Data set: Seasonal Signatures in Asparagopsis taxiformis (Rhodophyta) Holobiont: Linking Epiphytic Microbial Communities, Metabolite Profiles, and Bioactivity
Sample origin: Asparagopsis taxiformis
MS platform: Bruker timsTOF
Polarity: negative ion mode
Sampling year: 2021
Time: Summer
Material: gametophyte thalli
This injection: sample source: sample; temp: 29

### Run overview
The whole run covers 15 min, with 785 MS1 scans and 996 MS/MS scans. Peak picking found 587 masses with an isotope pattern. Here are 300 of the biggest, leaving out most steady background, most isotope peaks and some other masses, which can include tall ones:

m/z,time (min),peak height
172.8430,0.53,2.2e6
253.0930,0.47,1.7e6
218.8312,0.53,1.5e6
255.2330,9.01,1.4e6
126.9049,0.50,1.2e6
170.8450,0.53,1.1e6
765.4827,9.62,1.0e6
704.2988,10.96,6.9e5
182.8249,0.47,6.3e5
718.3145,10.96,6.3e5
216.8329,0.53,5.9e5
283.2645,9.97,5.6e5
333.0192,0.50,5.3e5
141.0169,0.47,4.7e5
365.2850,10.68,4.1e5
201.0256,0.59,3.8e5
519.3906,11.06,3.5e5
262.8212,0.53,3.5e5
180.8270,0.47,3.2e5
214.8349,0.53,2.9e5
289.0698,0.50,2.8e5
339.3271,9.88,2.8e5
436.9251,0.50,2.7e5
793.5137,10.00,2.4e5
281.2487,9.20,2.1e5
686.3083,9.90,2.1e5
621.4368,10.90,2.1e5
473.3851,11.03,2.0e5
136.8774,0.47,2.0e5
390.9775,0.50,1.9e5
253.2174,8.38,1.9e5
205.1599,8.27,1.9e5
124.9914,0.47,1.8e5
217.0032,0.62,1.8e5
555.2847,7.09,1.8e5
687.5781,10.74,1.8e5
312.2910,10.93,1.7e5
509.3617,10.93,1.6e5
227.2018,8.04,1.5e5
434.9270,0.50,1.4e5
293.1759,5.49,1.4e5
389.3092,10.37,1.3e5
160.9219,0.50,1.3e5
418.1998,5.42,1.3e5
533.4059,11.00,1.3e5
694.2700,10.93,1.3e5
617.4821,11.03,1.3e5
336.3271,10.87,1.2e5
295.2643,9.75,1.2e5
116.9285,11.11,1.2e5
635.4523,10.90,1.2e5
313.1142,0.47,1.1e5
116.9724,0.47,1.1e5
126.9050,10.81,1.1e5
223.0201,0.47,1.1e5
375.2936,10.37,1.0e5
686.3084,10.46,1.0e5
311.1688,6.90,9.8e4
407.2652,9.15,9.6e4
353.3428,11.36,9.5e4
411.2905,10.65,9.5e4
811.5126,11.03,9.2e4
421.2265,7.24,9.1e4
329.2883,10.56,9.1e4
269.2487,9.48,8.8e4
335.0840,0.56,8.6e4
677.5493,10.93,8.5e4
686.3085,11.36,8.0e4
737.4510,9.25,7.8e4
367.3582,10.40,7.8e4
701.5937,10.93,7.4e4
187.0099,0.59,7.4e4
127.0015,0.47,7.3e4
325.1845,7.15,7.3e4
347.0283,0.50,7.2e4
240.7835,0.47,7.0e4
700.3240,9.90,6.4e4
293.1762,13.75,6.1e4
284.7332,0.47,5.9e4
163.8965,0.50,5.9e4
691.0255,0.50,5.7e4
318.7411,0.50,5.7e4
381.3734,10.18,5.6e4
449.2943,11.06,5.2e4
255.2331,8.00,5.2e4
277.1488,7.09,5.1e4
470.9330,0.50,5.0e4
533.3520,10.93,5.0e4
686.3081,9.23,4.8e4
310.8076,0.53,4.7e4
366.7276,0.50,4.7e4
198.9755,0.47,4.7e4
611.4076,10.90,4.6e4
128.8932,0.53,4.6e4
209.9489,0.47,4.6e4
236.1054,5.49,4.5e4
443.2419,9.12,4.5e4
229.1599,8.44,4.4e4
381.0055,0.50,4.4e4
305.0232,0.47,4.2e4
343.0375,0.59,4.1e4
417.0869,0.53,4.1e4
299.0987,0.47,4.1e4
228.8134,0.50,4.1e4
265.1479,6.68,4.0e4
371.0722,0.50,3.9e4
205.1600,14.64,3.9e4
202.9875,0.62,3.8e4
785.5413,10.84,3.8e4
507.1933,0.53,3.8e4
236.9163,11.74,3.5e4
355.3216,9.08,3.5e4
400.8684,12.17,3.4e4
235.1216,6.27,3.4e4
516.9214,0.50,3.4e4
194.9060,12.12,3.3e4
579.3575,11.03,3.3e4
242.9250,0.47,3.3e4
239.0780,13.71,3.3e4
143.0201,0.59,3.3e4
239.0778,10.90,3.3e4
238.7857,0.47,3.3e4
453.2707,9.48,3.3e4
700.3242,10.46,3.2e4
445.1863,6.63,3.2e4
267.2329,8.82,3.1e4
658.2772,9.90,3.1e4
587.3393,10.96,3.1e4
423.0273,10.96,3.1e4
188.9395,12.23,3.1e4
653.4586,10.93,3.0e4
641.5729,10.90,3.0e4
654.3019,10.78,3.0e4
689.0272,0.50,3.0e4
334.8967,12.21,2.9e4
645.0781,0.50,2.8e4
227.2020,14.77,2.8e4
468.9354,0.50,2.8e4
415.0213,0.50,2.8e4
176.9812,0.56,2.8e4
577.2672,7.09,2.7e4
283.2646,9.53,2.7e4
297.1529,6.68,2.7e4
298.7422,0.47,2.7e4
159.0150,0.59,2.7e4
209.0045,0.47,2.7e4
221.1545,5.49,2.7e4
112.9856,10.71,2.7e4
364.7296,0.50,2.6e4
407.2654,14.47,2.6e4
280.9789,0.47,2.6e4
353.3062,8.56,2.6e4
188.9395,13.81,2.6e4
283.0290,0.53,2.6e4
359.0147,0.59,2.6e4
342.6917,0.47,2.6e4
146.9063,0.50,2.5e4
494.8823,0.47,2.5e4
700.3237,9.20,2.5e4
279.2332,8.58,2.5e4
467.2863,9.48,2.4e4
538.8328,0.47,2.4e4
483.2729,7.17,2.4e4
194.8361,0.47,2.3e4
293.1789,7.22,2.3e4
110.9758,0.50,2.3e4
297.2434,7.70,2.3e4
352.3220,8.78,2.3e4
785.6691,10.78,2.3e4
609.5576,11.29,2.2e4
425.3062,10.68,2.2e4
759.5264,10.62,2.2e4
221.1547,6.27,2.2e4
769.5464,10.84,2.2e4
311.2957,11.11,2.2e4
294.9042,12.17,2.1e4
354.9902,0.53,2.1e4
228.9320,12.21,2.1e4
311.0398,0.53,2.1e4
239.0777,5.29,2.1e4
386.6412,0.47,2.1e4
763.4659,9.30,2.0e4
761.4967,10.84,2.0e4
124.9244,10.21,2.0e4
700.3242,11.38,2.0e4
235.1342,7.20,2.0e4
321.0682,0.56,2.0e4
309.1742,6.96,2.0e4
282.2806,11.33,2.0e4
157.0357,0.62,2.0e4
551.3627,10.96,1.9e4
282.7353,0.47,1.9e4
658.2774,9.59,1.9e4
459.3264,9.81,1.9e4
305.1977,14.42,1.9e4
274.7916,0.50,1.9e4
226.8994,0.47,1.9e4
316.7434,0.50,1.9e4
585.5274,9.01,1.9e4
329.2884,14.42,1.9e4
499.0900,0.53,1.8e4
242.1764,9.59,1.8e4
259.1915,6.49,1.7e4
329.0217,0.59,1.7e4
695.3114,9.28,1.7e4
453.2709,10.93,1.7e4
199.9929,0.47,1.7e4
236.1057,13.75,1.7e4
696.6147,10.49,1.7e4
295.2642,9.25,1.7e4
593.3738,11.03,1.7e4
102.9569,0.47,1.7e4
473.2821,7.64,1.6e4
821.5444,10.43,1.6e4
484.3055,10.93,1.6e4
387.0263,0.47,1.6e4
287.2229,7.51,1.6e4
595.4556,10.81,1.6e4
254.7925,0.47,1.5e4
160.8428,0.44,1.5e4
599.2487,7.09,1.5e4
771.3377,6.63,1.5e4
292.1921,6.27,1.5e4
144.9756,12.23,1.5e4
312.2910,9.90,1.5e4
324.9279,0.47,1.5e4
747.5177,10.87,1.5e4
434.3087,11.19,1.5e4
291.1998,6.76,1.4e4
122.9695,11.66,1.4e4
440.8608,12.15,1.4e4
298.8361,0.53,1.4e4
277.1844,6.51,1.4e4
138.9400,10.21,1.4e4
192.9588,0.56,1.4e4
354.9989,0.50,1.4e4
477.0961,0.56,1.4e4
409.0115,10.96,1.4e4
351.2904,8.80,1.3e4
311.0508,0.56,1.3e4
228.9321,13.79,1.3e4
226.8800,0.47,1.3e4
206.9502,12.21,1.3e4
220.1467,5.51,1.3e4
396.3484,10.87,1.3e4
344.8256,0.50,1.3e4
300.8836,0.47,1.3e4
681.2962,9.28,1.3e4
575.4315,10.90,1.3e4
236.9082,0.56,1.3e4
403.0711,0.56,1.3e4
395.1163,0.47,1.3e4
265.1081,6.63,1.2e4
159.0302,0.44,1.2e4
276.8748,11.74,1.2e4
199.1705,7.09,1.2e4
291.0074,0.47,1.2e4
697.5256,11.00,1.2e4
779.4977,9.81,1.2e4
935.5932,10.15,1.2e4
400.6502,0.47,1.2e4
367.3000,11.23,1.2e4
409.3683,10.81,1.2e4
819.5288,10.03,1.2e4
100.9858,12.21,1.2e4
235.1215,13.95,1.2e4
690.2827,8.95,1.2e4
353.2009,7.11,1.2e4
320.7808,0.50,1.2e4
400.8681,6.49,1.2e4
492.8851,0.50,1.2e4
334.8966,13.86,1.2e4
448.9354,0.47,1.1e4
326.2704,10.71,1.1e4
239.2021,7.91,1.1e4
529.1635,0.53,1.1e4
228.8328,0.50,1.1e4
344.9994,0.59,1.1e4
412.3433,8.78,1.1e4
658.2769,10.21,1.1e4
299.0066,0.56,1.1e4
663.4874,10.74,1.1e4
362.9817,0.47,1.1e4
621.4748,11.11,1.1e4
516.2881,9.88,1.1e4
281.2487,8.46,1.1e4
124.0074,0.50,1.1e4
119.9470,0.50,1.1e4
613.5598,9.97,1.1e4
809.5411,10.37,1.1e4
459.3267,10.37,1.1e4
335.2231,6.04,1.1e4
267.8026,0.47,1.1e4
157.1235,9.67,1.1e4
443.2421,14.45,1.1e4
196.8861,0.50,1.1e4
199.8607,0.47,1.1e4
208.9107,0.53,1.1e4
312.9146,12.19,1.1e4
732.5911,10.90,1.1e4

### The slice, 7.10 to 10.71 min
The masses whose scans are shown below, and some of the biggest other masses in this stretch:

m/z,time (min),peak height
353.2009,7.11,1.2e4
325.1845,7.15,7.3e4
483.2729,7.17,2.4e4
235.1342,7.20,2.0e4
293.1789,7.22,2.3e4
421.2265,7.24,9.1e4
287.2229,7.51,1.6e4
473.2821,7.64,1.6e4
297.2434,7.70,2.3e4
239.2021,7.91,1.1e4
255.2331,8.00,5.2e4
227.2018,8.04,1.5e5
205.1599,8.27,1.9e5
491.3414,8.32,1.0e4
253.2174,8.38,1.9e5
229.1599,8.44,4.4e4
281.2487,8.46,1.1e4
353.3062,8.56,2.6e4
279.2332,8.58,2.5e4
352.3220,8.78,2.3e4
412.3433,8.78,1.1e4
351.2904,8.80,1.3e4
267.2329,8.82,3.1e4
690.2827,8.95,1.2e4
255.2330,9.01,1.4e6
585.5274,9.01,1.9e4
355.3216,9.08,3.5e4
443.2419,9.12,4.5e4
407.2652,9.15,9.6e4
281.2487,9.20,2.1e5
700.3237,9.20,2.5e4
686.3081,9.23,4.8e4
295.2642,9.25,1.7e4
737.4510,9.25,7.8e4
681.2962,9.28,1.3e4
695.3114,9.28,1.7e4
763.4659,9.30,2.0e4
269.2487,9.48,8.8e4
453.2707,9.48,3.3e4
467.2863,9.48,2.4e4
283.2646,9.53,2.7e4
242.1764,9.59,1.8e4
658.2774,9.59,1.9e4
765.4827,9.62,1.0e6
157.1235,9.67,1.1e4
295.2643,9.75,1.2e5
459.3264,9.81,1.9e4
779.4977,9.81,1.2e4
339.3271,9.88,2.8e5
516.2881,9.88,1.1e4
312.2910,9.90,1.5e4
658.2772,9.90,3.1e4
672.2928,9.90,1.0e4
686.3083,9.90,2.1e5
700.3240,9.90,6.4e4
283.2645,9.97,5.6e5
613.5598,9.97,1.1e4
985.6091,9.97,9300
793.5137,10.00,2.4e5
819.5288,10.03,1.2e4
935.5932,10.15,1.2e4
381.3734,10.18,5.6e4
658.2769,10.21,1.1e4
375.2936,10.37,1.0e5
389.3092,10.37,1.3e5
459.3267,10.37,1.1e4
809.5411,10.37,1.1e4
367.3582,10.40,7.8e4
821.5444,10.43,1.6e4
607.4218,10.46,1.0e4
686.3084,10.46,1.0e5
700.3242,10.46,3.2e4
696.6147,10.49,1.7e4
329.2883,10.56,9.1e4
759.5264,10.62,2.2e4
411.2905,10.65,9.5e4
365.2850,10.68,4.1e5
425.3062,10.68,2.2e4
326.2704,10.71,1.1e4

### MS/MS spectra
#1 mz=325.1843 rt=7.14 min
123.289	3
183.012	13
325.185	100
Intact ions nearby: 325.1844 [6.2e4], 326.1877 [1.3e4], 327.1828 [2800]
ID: Ion C18H29O3S-, likely [M-H]- of C18H30O3S; structure open. Confidence 0.93. Class: Benzene and substituted derivatives. A better scan would help confirm this.
Candidates for C18H30O3S [M-H]-, with the chance of each: 4-dodecan-3-ylbenzenesulfonic acid, CCCCCCCCCC(CC)c1ccc(S(=O)(=O)O)cc1: 17%; 4-dodecan-2-ylbenzenesulfonic acid, CCCCCCCCCCC(C)c1ccc(S(=O)(=O)O)cc1: 7%; Dodecylbenzenesulfonic acid, CCCCCCCCCCCCc1ccc(S(=O)(=O)O)cc1: 5%; not listed: 71%
Peaks: 183.012: C8H7O3S-; 325.185: precursor

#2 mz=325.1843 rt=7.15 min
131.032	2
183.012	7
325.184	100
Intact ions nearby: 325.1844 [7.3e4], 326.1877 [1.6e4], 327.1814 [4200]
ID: Ion C18H29O3S-, likely [M-H]- of C18H30O3S; structure open. Confidence 0.93. Class: Benzene and substituted derivatives. A better scan would help confirm this.
Candidates for C18H30O3S [M-H]-, with the chance of each: 4-dodecan-3-ylbenzenesulfonic acid, CCCCCCCCCC(CC)c1ccc(S(=O)(=O)O)cc1: 17%; 4-dodecan-2-ylbenzenesulfonic acid, CCCCCCCCCCC(C)c1ccc(S(=O)(=O)O)cc1: 7%; Dodecylbenzenesulfonic acid, CCCCCCCCCCCCc1ccc(S(=O)(=O)O)cc1: 5%; not listed: 71%
Peaks: 183.012: C8H7O3S-; 325.184: precursor

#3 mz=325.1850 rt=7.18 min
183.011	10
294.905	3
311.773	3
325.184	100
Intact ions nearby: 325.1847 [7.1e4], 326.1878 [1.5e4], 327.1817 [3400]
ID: The ion is C18H29O3S-. A better scan would help confirm this.

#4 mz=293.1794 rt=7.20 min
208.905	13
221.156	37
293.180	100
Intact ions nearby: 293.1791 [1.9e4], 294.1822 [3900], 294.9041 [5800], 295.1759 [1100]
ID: The ion is C14H29O4S-. A better scan would help confirm this.

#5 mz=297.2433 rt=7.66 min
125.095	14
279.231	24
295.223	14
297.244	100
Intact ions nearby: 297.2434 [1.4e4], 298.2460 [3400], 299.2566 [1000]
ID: The ion is C18H33O3-. A better scan would help confirm this.

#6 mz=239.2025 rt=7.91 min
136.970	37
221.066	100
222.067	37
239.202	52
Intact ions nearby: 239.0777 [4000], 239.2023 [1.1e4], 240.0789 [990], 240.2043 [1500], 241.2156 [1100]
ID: Tentative composition C15H27O2-. Some main peaks are unassigned, so the spectrum may be mixed.

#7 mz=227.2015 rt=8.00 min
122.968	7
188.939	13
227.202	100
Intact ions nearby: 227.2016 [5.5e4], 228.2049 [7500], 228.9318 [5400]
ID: Tentative composition C14H27O2-.

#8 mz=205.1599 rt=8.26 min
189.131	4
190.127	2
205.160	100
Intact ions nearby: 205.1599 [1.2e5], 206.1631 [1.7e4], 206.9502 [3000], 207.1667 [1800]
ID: The ion is C14H21O-. A better scan would help confirm this.

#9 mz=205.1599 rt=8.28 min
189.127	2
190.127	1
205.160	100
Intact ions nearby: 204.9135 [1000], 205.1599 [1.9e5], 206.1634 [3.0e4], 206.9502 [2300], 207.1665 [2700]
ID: The ion is C14H21O-. A better scan would help confirm this.

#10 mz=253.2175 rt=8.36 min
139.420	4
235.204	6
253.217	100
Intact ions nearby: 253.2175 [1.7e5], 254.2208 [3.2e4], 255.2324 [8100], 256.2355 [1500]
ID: The ion is C16H29O2-. A better scan would help confirm this.

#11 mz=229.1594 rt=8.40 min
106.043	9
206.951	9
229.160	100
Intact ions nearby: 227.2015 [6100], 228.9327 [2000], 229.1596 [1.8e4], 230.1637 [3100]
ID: Ion C16H21O-, likely [M-H]- of C16H22O; structure open. A better scan would help confirm this. Confidence 0.71.
Candidates for C16H22O [M-H]-, with the chance of each: Phenol, 2-(3,7-dimethylocta-2,6-dienyl)-, CC(C)=CCCC(C)=CCc1ccccc1O: 22%; not listed: 78%
Peaks: 106.043: C7H6O-•; 229.160: precursor

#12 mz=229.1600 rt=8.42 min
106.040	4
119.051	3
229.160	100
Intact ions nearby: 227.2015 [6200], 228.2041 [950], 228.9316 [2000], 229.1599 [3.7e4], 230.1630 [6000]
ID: The ion is C16H21O-. A better scan would help confirm this.

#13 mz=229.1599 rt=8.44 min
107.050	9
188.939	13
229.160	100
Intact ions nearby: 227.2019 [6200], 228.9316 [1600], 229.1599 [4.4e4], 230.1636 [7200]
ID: Tentative composition C16H21O-.

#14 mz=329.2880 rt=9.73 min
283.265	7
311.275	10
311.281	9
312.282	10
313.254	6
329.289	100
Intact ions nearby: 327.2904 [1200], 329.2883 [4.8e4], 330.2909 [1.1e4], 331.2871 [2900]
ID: Tentative composition C20H41OS-. A better scan would help confirm this.

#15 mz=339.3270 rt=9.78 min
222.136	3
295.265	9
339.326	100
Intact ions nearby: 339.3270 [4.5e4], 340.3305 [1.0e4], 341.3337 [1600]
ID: Ion C22H43O2-, likely [M-H]- of C22H44O2; structure open. A better scan would help confirm this. Confidence 0.78.
Candidates for C22H44O2 [M-H]-, with the chance of each: behenic-acid, CCCCCCCCCCCCCCCCCCCCCC(=O)O: 39%; not listed: 61%
Peaks: 295.265: C19H35O2-; 339.326: precursor

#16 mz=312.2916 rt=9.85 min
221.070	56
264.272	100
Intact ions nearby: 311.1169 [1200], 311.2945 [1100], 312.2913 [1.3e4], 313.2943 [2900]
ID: Tentative composition C19H38NO2-. A better scan would help confirm this.

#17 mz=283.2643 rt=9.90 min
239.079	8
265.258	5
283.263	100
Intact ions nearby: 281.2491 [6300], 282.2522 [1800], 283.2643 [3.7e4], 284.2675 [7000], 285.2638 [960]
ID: The ion is C18H35O2-. A better scan would help confirm this.

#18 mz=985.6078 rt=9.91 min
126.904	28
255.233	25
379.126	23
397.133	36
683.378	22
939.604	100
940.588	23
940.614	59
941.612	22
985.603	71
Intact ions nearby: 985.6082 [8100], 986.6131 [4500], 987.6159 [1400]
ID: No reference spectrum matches. No confident formula. Neutral losses: CH3NO to 940.588, CH2O2 to 939.604.

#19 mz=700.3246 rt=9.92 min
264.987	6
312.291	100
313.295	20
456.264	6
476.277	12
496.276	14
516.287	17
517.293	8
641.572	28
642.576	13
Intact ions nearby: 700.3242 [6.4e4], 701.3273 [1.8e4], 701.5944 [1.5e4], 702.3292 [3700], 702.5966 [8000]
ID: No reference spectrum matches. No confident formula.

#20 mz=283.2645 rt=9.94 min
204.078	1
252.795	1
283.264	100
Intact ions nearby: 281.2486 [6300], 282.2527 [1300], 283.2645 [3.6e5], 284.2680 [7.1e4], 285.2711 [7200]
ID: The ion is C18H35O2-. Possibly formed in the source.

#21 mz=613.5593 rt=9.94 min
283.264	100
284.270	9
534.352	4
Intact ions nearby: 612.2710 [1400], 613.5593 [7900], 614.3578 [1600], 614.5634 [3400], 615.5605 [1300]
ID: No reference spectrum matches. Formula candidates: C41H73O3-, score 0.20.

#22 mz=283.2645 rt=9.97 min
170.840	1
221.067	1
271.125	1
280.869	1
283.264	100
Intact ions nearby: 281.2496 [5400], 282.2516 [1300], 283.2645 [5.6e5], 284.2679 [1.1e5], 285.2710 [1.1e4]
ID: The ion is C18H35O2-.

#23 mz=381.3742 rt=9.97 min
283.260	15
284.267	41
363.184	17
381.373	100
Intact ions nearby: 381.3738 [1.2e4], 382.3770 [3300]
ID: Ion C25H49O2-, likely [M-H]- of C25H50O2; structure open.

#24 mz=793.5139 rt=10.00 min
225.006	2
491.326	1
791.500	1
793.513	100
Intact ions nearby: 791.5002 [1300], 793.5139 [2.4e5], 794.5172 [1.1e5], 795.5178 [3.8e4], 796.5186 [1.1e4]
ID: Tentative composition C41H77O12S-. A better scan would help confirm this.

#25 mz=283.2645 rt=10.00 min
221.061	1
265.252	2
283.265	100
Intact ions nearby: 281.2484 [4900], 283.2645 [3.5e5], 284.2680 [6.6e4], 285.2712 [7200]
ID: The ion is C18H35O2-. A better scan would help confirm this.

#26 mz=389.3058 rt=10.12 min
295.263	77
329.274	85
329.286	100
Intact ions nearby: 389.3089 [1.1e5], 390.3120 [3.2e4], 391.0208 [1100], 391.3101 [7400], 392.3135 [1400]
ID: The ion is C25H41O3-. A better scan would help confirm this.

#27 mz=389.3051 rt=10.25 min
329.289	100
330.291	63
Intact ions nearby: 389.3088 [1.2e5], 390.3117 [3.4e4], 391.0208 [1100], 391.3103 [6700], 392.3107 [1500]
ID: Tentative composition C25H41O3-. A better scan would help confirm this. Some main peaks are unassigned, so the spectrum may be mixed.

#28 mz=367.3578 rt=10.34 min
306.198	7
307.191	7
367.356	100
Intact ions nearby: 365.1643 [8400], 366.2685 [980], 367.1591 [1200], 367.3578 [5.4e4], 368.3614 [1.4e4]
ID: The ion is C24H47O2-. A better scan would help confirm this.

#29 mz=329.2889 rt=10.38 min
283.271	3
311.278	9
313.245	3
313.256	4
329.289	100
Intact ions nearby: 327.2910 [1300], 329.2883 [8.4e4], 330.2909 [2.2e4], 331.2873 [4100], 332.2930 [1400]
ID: Tentative composition C20H41OS-. A better scan would help confirm this. Confidence 0.70.
Peaks: 311.278: C20H39S-; 313.256: C19H37OS-; 329.289: precursor

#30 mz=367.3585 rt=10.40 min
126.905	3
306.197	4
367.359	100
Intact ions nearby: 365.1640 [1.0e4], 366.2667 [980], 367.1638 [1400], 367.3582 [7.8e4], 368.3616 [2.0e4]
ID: Tentative composition C24H47O2-.

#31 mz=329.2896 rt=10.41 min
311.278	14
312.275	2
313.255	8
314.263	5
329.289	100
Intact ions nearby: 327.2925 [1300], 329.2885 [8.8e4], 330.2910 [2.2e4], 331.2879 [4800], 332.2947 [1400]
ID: Tentative composition C20H41OS-. A better scan would help confirm this.

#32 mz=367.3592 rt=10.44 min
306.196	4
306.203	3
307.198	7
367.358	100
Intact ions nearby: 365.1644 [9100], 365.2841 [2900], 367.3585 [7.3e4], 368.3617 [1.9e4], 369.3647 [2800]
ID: The ion is C24H47O2-. A better scan would help confirm this.

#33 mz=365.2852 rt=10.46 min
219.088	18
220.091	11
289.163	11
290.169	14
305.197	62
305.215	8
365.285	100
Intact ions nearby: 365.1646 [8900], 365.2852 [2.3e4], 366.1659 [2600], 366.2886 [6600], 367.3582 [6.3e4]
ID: Tentative composition C26H37O-. This ion alone may not settle the call.

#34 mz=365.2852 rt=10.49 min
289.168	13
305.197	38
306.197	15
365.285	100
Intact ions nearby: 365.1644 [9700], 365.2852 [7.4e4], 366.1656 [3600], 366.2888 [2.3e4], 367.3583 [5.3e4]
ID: The ion is C26H37O-. This ion alone may not settle the call.

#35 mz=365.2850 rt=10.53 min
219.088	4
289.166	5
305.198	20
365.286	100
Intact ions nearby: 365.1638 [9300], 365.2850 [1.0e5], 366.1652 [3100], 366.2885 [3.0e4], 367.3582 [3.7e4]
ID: Tentative composition C26H37O-. This ion alone may not settle the call.

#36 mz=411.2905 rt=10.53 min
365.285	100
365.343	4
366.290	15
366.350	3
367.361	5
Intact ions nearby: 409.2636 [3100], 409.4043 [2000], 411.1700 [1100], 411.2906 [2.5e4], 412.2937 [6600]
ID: The ion is C27H39O3-. A better scan would help confirm this. Confidence 0.97.
Peaks: 365.285: C26H37O-

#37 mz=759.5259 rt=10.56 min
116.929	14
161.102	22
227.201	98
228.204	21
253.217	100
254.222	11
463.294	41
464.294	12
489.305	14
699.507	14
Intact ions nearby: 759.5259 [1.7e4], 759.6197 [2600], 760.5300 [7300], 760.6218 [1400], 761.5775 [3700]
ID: Tentative composition C41H75O12-. Confidence 0.52.
Peaks: 227.201: C14H27O2-; 253.217: C16H29O2-; 489.305: C25H45O9-; 699.507: C39H71O10-

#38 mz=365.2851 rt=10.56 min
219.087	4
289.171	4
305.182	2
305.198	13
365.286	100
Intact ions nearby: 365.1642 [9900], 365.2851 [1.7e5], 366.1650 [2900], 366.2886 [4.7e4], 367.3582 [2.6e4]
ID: Tentative composition C26H37O-. This ion alone may not settle the call.

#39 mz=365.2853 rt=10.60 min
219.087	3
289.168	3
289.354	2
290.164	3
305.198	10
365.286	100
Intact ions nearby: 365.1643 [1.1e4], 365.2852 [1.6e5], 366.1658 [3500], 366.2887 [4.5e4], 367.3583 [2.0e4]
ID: The ion is C26H37O-. This ion alone may not settle the call.

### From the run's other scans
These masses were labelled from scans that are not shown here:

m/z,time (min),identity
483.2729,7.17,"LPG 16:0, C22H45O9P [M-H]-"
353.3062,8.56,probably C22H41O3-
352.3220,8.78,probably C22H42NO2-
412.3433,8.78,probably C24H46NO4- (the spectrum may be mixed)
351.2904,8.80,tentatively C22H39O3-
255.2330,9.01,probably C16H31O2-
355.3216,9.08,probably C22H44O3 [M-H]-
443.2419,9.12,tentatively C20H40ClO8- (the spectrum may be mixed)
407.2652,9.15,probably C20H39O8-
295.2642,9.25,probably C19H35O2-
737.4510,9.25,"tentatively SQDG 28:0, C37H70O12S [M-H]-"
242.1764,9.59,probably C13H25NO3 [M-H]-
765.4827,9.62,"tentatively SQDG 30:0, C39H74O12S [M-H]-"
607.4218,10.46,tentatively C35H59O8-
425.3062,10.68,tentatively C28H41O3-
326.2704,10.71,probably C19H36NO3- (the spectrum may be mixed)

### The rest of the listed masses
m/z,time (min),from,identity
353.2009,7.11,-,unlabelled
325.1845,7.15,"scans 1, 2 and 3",probably C18H30O3S [M-H]-
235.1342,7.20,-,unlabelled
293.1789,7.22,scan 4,probably C14H29O4S-
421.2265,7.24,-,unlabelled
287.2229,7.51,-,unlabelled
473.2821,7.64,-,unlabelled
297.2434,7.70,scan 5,probably C18H33O3-
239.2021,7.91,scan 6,tentatively C15H27O2- (the spectrum may be mixed)
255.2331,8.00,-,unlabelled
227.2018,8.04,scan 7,tentatively C14H27O2-
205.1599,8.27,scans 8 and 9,probably C14H21O-
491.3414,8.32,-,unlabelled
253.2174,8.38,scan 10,probably C16H29O2-
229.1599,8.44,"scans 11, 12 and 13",probably C16H22O [M-H]-
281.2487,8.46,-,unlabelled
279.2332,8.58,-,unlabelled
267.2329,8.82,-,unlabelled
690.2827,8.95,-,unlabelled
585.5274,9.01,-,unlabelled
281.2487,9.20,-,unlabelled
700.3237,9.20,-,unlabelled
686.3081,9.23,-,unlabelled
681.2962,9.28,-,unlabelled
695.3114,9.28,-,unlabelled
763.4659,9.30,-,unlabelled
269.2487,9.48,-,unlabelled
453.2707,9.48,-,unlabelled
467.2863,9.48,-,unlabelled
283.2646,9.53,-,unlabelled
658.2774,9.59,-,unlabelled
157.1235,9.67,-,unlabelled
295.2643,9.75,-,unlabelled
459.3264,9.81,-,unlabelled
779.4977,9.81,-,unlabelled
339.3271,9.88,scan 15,probably C22H44O2 [M-H]-
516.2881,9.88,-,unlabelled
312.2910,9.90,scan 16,tentatively C19H38NO2-
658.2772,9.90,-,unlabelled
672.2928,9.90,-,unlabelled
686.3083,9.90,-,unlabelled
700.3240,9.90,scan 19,unlabelled
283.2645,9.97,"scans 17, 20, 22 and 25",probably C18H35O2-
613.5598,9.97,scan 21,unlabelled
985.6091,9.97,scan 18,unlabelled
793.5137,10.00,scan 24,tentatively C41H77O12S-
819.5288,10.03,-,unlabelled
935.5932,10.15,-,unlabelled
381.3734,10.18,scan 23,probably C25H50O2 [M-H]-
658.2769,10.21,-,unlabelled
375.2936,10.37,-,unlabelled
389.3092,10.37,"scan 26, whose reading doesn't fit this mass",unlabelled
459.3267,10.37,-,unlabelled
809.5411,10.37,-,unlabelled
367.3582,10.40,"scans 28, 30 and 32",probably C24H47O2-
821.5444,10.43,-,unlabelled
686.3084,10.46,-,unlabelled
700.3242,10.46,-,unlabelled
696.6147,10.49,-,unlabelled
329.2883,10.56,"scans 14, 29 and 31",tentatively C20H41OS-
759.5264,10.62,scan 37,tentatively C41H75O12-
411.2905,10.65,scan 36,probably C27H39O3-
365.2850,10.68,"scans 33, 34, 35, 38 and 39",tentatively C26H37O-